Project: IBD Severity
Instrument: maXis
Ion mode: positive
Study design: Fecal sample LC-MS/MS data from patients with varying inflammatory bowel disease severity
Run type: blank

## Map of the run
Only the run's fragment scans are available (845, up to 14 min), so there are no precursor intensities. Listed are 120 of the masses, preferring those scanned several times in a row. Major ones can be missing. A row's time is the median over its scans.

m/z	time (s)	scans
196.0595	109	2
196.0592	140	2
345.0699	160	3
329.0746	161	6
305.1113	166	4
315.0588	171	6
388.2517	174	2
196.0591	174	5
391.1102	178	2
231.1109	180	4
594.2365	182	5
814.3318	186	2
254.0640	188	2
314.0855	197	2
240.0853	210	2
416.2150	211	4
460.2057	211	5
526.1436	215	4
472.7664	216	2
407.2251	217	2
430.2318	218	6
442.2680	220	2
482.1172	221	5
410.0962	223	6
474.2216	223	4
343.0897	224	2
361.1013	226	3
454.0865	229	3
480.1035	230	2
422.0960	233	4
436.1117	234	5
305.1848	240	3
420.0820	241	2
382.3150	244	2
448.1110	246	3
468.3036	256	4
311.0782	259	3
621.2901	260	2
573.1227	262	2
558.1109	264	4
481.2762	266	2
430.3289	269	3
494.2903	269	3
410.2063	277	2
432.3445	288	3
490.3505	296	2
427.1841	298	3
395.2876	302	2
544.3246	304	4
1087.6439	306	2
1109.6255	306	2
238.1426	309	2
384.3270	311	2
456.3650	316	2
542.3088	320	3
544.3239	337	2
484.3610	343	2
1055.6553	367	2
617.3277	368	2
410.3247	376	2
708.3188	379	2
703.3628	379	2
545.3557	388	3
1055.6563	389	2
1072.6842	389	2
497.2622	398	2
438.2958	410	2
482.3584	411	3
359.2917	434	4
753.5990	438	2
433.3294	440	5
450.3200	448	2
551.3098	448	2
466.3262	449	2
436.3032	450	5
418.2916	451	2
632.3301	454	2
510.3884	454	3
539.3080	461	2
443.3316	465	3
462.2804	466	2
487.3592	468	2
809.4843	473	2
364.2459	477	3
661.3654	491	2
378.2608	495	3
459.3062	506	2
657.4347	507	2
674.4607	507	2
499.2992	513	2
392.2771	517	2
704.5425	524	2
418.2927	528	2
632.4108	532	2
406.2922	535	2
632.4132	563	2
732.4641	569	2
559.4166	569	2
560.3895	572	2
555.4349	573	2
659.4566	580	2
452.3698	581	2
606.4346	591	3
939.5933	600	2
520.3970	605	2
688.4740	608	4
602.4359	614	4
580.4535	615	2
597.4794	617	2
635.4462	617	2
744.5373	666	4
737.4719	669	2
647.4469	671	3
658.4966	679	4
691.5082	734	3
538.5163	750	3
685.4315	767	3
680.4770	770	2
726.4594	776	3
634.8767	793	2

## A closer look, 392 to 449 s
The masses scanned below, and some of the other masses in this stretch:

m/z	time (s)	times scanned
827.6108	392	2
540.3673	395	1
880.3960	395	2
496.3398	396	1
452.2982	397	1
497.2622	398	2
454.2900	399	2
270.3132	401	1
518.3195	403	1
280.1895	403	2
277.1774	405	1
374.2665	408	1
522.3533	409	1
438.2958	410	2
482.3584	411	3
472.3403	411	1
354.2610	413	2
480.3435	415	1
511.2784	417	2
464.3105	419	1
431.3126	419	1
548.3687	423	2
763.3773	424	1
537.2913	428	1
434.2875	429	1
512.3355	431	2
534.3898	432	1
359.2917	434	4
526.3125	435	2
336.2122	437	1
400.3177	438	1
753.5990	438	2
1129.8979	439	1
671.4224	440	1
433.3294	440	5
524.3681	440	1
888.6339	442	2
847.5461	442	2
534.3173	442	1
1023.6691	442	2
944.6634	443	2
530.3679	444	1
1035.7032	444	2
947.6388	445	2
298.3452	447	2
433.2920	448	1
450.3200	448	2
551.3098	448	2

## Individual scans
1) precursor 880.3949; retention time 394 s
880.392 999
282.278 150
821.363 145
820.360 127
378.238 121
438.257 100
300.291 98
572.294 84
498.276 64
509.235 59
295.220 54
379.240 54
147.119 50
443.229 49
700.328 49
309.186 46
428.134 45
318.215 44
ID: Neutral losses: C6H12O6 to 700.328. Formula: undetermined. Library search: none.

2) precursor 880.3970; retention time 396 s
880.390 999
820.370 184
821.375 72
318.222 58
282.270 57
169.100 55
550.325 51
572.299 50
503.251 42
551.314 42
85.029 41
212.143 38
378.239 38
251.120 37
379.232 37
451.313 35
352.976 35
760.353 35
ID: Low-mass fragments fit 169.100 C13H13+, 85.029 C4H5O2+. Formula: undetermined. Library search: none.

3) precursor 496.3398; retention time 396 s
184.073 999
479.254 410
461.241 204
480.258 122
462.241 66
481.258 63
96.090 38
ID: Ion formula probably C24H51NO7P+.
Peaks:
m/z 184.073 C5H15NO4P+

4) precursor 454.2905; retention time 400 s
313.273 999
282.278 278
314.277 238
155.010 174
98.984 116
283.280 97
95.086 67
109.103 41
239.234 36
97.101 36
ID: Level 3: LPE 16:0 | C21H44NO7P | [M+H]+.
Peaks:
m/z 313.273 C19H37O3+ (loss of C2H8NO4P)
m/z 282.278 C18H36NO+ (loss of C3H9O6P)
m/z 98.984 H4O4P+
m/z 95.086 C7H11+

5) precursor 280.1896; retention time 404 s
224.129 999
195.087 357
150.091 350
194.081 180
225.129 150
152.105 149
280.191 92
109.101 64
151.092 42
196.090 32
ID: Ion C16H26NO3+, likely [M+H]+ of C16H25NO3; structure open.
Peaks:
m/z 280.191 precursor
m/z 224.129 C12H18NO3+ (loss of C4H8)
m/z 194.081 C10H12NO3+ (loss of C6H14)
m/z 152.105 C9H14NO+ (loss of C7H12O2)
m/z 150.091 C9H12NO+ (loss of C7H14O2)
m/z 109.101 C8H13+ (loss of C8H13NO3)

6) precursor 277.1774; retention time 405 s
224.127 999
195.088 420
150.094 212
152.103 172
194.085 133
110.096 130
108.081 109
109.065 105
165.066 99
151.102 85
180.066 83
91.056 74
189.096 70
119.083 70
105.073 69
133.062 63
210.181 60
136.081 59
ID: Low-mass fragments fit 110.096 C7H12N+. Formula: undetermined. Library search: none.

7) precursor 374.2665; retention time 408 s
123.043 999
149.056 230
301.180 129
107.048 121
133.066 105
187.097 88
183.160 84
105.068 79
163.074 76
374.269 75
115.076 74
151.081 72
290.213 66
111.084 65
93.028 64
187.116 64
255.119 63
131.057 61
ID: Ion formula probably C23H36NO3+.
Peaks:
m/z 374.269 precursor
m/z 301.180 C19H25O3+ (loss of C4H11N)
m/z 163.074 C10H11O2+
m/z 123.043 C7H7O2+
m/z 115.076 C6H11O2+
m/z 107.048 C7H7O+
m/z 105.068 C8H9+

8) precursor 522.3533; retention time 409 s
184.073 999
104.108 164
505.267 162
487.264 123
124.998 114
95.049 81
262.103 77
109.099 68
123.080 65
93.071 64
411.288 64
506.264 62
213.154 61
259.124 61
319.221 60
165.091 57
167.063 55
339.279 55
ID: Ion formula C26H53NO7P+; adduct and structure open. Class: Glycerophospholipids.
Peaks:
m/z 262.103 C7H21NO7P+
m/z 184.073 C5H15NO4P+
m/z 165.091 C10H13O2+
m/z 124.998 C2H6O4P+
m/z 123.080 C8H11O+
m/z 95.049 C6H7O+

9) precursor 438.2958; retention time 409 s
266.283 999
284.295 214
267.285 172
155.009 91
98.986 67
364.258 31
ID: C21H44NO6P, seen as [M+H]+: LPE O-16:1.
Peaks:
m/z 364.258 C18H39NO4P+ (loss of C3H6O2)
m/z 284.295 C18H38NO+ (loss of C3H7O5P)
m/z 266.283 C18H36N+ (loss of C3H9O6P)
m/z 155.009 C3H8O5P+

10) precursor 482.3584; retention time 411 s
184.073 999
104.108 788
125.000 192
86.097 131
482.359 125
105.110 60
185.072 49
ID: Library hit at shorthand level: LPC O-16:0 | C24H52NO6P | [M+H]+.
Peaks:
m/z 482.359 precursor
m/z 184.073 C5H15NO4P+
m/z 125.000 C2H6O4P+
m/z 104.108 C5H14NO+
m/z 86.097 C5H12N+

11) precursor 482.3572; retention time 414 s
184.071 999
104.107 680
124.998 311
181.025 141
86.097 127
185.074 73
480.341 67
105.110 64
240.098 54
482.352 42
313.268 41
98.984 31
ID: Probably LPC O-16:0, C24H52NO6P, as [M+H]+.
Peaks:
m/z 240.098 C8H19NO5P+
m/z 184.071 C5H15NO4P+
m/z 181.025 C5H10O5P+
m/z 124.998 C2H6O4P+
m/z 104.107 C5H14NO+
m/z 86.097 C5H12N+

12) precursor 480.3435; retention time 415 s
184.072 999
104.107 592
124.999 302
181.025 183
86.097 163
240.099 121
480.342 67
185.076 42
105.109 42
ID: Ion formula C24H51NO6P+; adduct and structure open. Class: Glycerophospholipids.
Peaks:
m/z 480.342 precursor
m/z 184.072 C5H15NO4P+
m/z 181.025 C5H10O5P+
m/z 124.999 C2H6O4P+
m/z 104.107 C5H14NO+
m/z 86.097 C5H12N+

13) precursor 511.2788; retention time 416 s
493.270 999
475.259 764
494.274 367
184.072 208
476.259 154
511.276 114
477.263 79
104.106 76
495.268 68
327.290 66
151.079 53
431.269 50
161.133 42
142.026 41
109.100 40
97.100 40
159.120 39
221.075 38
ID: Ion C29H39N2O6+, likely [M+H]+ of C29H38N2O6; structure open.
Peaks:
m/z 493.270 C29H37N2O5+ (loss of H2O)
m/z 475.259 C29H35N2O4+ (loss of 2 H2O)
m/z 431.269 C28H35N2O2+ (loss of CH4O4)
m/z 161.133 C12H17+
m/z 109.100 C8H13+
m/z 104.106 C5H14NO+

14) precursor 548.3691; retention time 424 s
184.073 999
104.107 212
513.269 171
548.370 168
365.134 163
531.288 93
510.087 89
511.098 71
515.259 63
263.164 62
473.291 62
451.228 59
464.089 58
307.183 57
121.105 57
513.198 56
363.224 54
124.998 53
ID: lysophosphatidylcholine; LPC 20:2; C28H54NO7P; [M+H]+. The chain is known only by its carbons and double bonds.
Peaks:
m/z 548.370 precursor
m/z 263.164 C16H23O3+
m/z 124.998 C2H6O4P+
m/z 104.107 C5H14NO+

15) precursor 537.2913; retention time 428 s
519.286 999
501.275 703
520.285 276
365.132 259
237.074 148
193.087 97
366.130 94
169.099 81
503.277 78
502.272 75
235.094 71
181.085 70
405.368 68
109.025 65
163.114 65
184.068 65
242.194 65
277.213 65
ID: Formula: undetermined. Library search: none.

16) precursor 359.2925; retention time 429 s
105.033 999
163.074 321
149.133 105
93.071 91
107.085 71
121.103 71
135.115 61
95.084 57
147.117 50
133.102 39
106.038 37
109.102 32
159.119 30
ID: Ion formula probably C24H39O2+.
Peaks:
m/z 163.074 C10H11O2+ (loss of C14H28)
m/z 147.117 C11H15+
m/z 135.115 C10H15+
m/z 107.085 C8H11+
m/z 105.033 C7H5O+

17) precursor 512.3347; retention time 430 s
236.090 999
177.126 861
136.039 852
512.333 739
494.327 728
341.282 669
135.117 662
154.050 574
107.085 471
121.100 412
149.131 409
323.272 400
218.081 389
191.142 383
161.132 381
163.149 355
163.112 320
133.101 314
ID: Ion formula C31H46NO5+; adduct and structure open. Class: Steroids and steroid derivatives.
Peaks:
m/z 512.333 precursor
m/z 494.327 C31H44NO4+ (loss of H2O)
m/z 341.282 C24H37O+ (loss of C7H9NO4)
m/z 323.272 C24H35+ (loss of C7H11NO5)
m/z 236.090 C12H14NO4+
m/z 218.081 C12H12NO3+
m/z 191.142 C13H19O+
m/z 177.126 C12H17O+
m/z 163.149 C12H19+
m/z 163.112 C11H15O+
m/z 161.132 C12H17+
m/z 154.050 C7H8NO3+
m/z 149.131 C11H17+
m/z 136.039 C7H6NO2+
m/z 135.117 C10H15+
m/z 133.101 C10H13+
m/z 121.100 C9H13+
m/z 107.085 C8H11+

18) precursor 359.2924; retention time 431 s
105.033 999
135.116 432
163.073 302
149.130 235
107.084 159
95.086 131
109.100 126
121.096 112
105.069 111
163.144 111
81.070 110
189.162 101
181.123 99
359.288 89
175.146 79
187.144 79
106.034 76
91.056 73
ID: Ion formula probably C24H39O2+.
Peaks:
m/z 189.162 C14H21+ (loss of C10H18O2)
m/z 175.146 C13H19+ (loss of C11H20O2)
m/z 135.116 C10H15+
m/z 109.100 C8H13+
m/z 107.084 C8H11+
m/z 105.069 C8H9+
m/z 105.033 C7H5O+
m/z 95.086 C7H11+
m/z 81.070 C6H9+

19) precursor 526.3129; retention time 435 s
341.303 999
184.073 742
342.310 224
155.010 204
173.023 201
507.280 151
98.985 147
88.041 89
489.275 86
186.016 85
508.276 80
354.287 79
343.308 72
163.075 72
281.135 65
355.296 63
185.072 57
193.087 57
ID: Probably LPS 18:0, C24H48NO9P, as [M+H]+.
Peaks:
m/z 341.303 C21H41O3+ (loss of C3H8NO6P)
m/z 281.135 C15H21O5+
m/z 186.016 C3H9NO6P+
m/z 184.073 C5H15NO4P+
m/z 163.075 C10H11O2+
m/z 155.010 C3H8O5P+

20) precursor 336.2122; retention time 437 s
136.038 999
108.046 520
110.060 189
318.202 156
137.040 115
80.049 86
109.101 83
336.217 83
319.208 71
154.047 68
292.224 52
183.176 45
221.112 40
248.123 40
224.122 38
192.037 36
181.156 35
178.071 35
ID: Tentatively 5-(dodecanoylamino)-2-hydroxybenzoic acid, CCCCCCCCCCCC(=O)Nc1ccc(O)c(C(=O)O)c1 or a related isomer (C19H29NO4, [M+H]+). Class: Benzene and substituted derivatives.
Peaks:
m/z 336.217 precursor
m/z 318.202 C19H28NO3+ (loss of H2O)
m/z 292.224 C18H30NO2+ (loss of CO2)
m/z 136.038 C7H6NO2+
m/z 110.060 C6H8NO+
m/z 109.101 C8H13+
m/z 80.049 C5H6N+

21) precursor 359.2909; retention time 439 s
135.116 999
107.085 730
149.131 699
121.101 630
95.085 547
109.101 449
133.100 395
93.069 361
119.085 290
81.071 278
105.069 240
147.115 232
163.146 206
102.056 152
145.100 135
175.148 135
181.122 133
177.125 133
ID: Ion formula C24H39O2+; adduct and structure open. Class: Steroids and steroid derivatives.
Peaks:
m/z 181.122 C11H17O2+ (loss of C13H22)
m/z 175.148 C13H19+ (loss of C11H20O2)
m/z 163.146 C12H19+ (loss of C12H20O2)
m/z 149.131 C11H17+
m/z 147.115 C11H15+
m/z 145.100 C11H13+
m/z 135.116 C10H15+
m/z 133.100 C10H13+
m/z 121.101 C9H13+
m/z 119.085 C9H11+
m/z 109.101 C8H13+
m/z 107.085 C8H11+
m/z 105.069 C8H9+
m/z 95.085 C7H11+
m/z 93.069 C7H9+
m/z 81.071 C6H9+

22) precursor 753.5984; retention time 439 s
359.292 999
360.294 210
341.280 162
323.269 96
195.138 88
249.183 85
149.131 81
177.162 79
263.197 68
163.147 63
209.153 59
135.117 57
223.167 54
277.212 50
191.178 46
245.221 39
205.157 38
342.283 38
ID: Ion formula C48H81O6+; adduct and structure open. Class: Steroids and steroid derivatives.
Peaks:
m/z 359.292 C24H39O2+
m/z 341.280 C24H37O+
m/z 323.269 C24H35+
m/z 249.183 C16H25O2+
m/z 223.167 C14H23O2+
m/z 209.153 C13H21O2+
m/z 195.138 C12H19O2+
m/z 191.178 C14H23+
m/z 177.162 C13H21+
m/z 163.147 C12H19+
m/z 149.131 C11H17+
m/z 135.117 C10H15+

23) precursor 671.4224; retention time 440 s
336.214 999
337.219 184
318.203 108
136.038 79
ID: Elutes with scan 20, and together they fit one molecule, C19H29NO4, as [M+H]+ there and [2M+H]+ here. So this ion is probably C38H59N2O8+.
Peaks:
m/z 336.214 C19H30NO4+
m/z 318.203 C19H28NO3+
m/z 136.038 C7H6NO2+

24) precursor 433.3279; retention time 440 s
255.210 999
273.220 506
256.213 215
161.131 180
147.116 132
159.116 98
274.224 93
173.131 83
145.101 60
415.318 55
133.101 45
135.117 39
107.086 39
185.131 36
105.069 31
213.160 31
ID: Tentatively Barbourgenin, CC1C2C(CC3C4CCC5CC(O)CCC5(C)C4CCC32C)OC12CCC(CO)CO2 or a related isomer (C27H44O4, [M+H]+).
Peaks:
m/z 415.318 C27H43O3+ (loss of H2O)
m/z 273.220 C19H29O+ (loss of C8H16O3)
m/z 255.210 C19H27+ (loss of C8H18O4)
m/z 173.131 C13H17+
m/z 161.131 C12H17+
m/z 159.116 C12H15+
m/z 147.116 C11H15+
m/z 145.101 C11H13+
m/z 133.101 C10H13+

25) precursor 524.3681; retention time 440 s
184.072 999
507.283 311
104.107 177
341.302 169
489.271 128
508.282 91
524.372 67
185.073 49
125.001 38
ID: LPC 18:0, C26H54NO7P, [M+H]+; lysophosphatidylcholine by its class-specific fragments. The spectrum gives chain length, not branching or attachment site.
Peaks:
m/z 524.372 precursor
m/z 341.302 C21H41O3+ (loss of C5H14NO4P)
m/z 184.072 C5H15NO4P+
m/z 104.107 C5H14NO+

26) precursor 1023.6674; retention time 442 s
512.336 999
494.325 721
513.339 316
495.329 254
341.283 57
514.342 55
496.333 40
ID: Ion formula probably C62H91N2O10+.
Peaks:
m/z 341.283 C24H37O+

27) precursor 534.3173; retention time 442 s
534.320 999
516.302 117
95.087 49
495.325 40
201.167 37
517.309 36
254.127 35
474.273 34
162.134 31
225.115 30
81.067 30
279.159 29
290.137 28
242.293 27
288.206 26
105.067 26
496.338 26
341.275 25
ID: Ion C31H45NNaO5+, likely [M+Na]+ of C31H45NO5; structure open. Class: Steroids and steroid derivatives. Another ion of the same compound would help confirm this.
Peaks:
m/z 534.320 precursor
m/z 516.302 C31H43NNaO4+ (loss of H2O)
m/z 279.159 C16H23O4+

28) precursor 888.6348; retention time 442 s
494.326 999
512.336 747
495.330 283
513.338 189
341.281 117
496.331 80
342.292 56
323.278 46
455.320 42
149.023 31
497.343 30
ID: Ion formula probably C50H86N3O10+. Another ion of the same compound would help confirm this.

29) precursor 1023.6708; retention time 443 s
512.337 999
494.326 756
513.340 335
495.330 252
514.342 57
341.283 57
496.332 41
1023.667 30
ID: Elutes with scan 27, and the two masses fit one molecule, C31H45NO5, as [M+Na]+ there and [2M+H]+ here. So this ion is probably C62H91N2O10+.
Peaks:
m/z 1023.667 precursor
m/z 341.283 C24H37O+

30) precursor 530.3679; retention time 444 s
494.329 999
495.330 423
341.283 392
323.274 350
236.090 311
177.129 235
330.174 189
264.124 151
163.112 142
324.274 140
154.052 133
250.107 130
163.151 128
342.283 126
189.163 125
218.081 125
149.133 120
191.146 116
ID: Low-mass fragments fit 149.133 C11H17+. Formula: undetermined. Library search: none.

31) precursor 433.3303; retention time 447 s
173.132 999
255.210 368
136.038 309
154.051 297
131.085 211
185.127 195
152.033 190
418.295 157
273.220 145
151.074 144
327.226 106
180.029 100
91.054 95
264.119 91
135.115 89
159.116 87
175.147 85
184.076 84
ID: Ion formula probably C27H45O4+.
Peaks:
m/z 273.220 C19H29O+ (loss of C8H16O3)
m/z 255.210 C19H27+ (loss of C8H18O4)
m/z 175.147 C13H19+
m/z 173.132 C13H17+
m/z 159.116 C12H15+
m/z 151.074 C9H11O2+
m/z 135.115 C10H15+
m/z 131.085 C10H11+
m/z 91.054 C7H7+
Candidates for C27H44O4 [M+H]+, with the chance of each:
Calcitetrol, C=C1C(=CC=C2CCCC3(C)C2CCC3C(C)CCC(O)C(C)(C)O)CC(O)CC1O (0.23)
CC1COC(C2(O)OC3CC4C5CCC6CC(O)CCC6(C)C5CCC4(C)C3C2C)C1 (0.04)
something else (0.73)

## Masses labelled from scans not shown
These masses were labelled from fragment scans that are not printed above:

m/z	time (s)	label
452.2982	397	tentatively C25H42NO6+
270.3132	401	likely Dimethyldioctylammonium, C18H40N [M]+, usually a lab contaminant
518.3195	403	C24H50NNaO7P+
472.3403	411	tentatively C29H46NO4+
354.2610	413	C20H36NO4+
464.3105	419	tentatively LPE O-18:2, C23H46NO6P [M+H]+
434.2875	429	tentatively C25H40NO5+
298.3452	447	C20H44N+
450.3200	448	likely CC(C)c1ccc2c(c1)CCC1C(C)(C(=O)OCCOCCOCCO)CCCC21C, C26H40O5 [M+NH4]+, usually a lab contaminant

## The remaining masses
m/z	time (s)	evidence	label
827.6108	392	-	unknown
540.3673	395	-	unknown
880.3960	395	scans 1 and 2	unknown
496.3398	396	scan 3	tentatively C24H51NO7P+
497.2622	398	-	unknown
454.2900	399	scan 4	LPE 16:0, C21H44NO7P [M+H]+
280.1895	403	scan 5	probably C16H25NO3 [M+H]+
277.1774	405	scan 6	unknown
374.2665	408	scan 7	tentatively C23H36NO3+
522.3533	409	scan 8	C26H53NO7P+
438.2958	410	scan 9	putatively LPE O-16:1, C21H44NO6P [M+H]+
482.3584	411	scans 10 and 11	putatively LPC O-16:0, C24H52NO6P [M+H]+
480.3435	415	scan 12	C24H51NO6P+
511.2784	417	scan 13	probably C29H38N2O6 [M+H]+
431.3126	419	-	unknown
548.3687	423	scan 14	LPC 20:2, C28H54NO7P [M+H]+
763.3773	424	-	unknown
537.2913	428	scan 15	unknown
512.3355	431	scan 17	C31H46NO5+
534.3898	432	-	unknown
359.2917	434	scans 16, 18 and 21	tentatively C24H39O2+
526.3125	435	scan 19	likely LPS 18:0, C24H48NO9P [M+H]+
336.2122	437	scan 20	tentatively 5-(dodecanoylamino)-2-hydroxybenzoic acid or an isomer, C19H29NO4 [M+H]+
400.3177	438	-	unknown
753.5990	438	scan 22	C48H81O6+
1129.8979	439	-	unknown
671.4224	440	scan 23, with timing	probably [2M+H]+ of the molecule that gives 336.2122 (tentatively 5-(dodecanoylamino)-2-hydroxybenzoic acid or an isomer)
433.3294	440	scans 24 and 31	tentatively Barbourgenin or an isomer, C27H44O4 [M+H]+
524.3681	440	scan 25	LPC 18:0, C26H54NO7P [M+H]+
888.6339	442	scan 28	tentatively C50H86N3O10+
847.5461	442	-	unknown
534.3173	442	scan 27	probably C31H45NO5 [M+Na]+
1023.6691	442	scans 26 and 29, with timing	probably [2M+H]+ of the molecule that gives 534.3173 (C31H45NO5)
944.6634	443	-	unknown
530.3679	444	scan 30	unknown
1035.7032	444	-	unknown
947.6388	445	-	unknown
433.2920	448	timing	probably [M+H]+ of the molecule that gives 450.3200 (C26H40O5), usually a lab contaminant
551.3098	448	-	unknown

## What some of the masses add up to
- At 437 s, 2 masses probably come from one molecule, tentatively 5-(dodecanoylamino)-2-hydroxybenzoic acid or an isomer (C19H29NO4): 336.2122 [M+H]+ and 671.4224 [2M+H]+.
- At 442 s, 2 masses probably come from one molecule, C31H45NO5: 534.3173 [M+Na]+ and 1023.6691 [2M+H]+.
- At 448 s, 2 masses probably come from one molecule, likely CC(C)c1ccc2c(c1)CCC1C(C)(C(=O)OCCOCCOCCO)CCCC21C (C26H40O5), usually a lab contaminant: 450.3200 [M+NH4]+ and 433.2920 [M+H]+.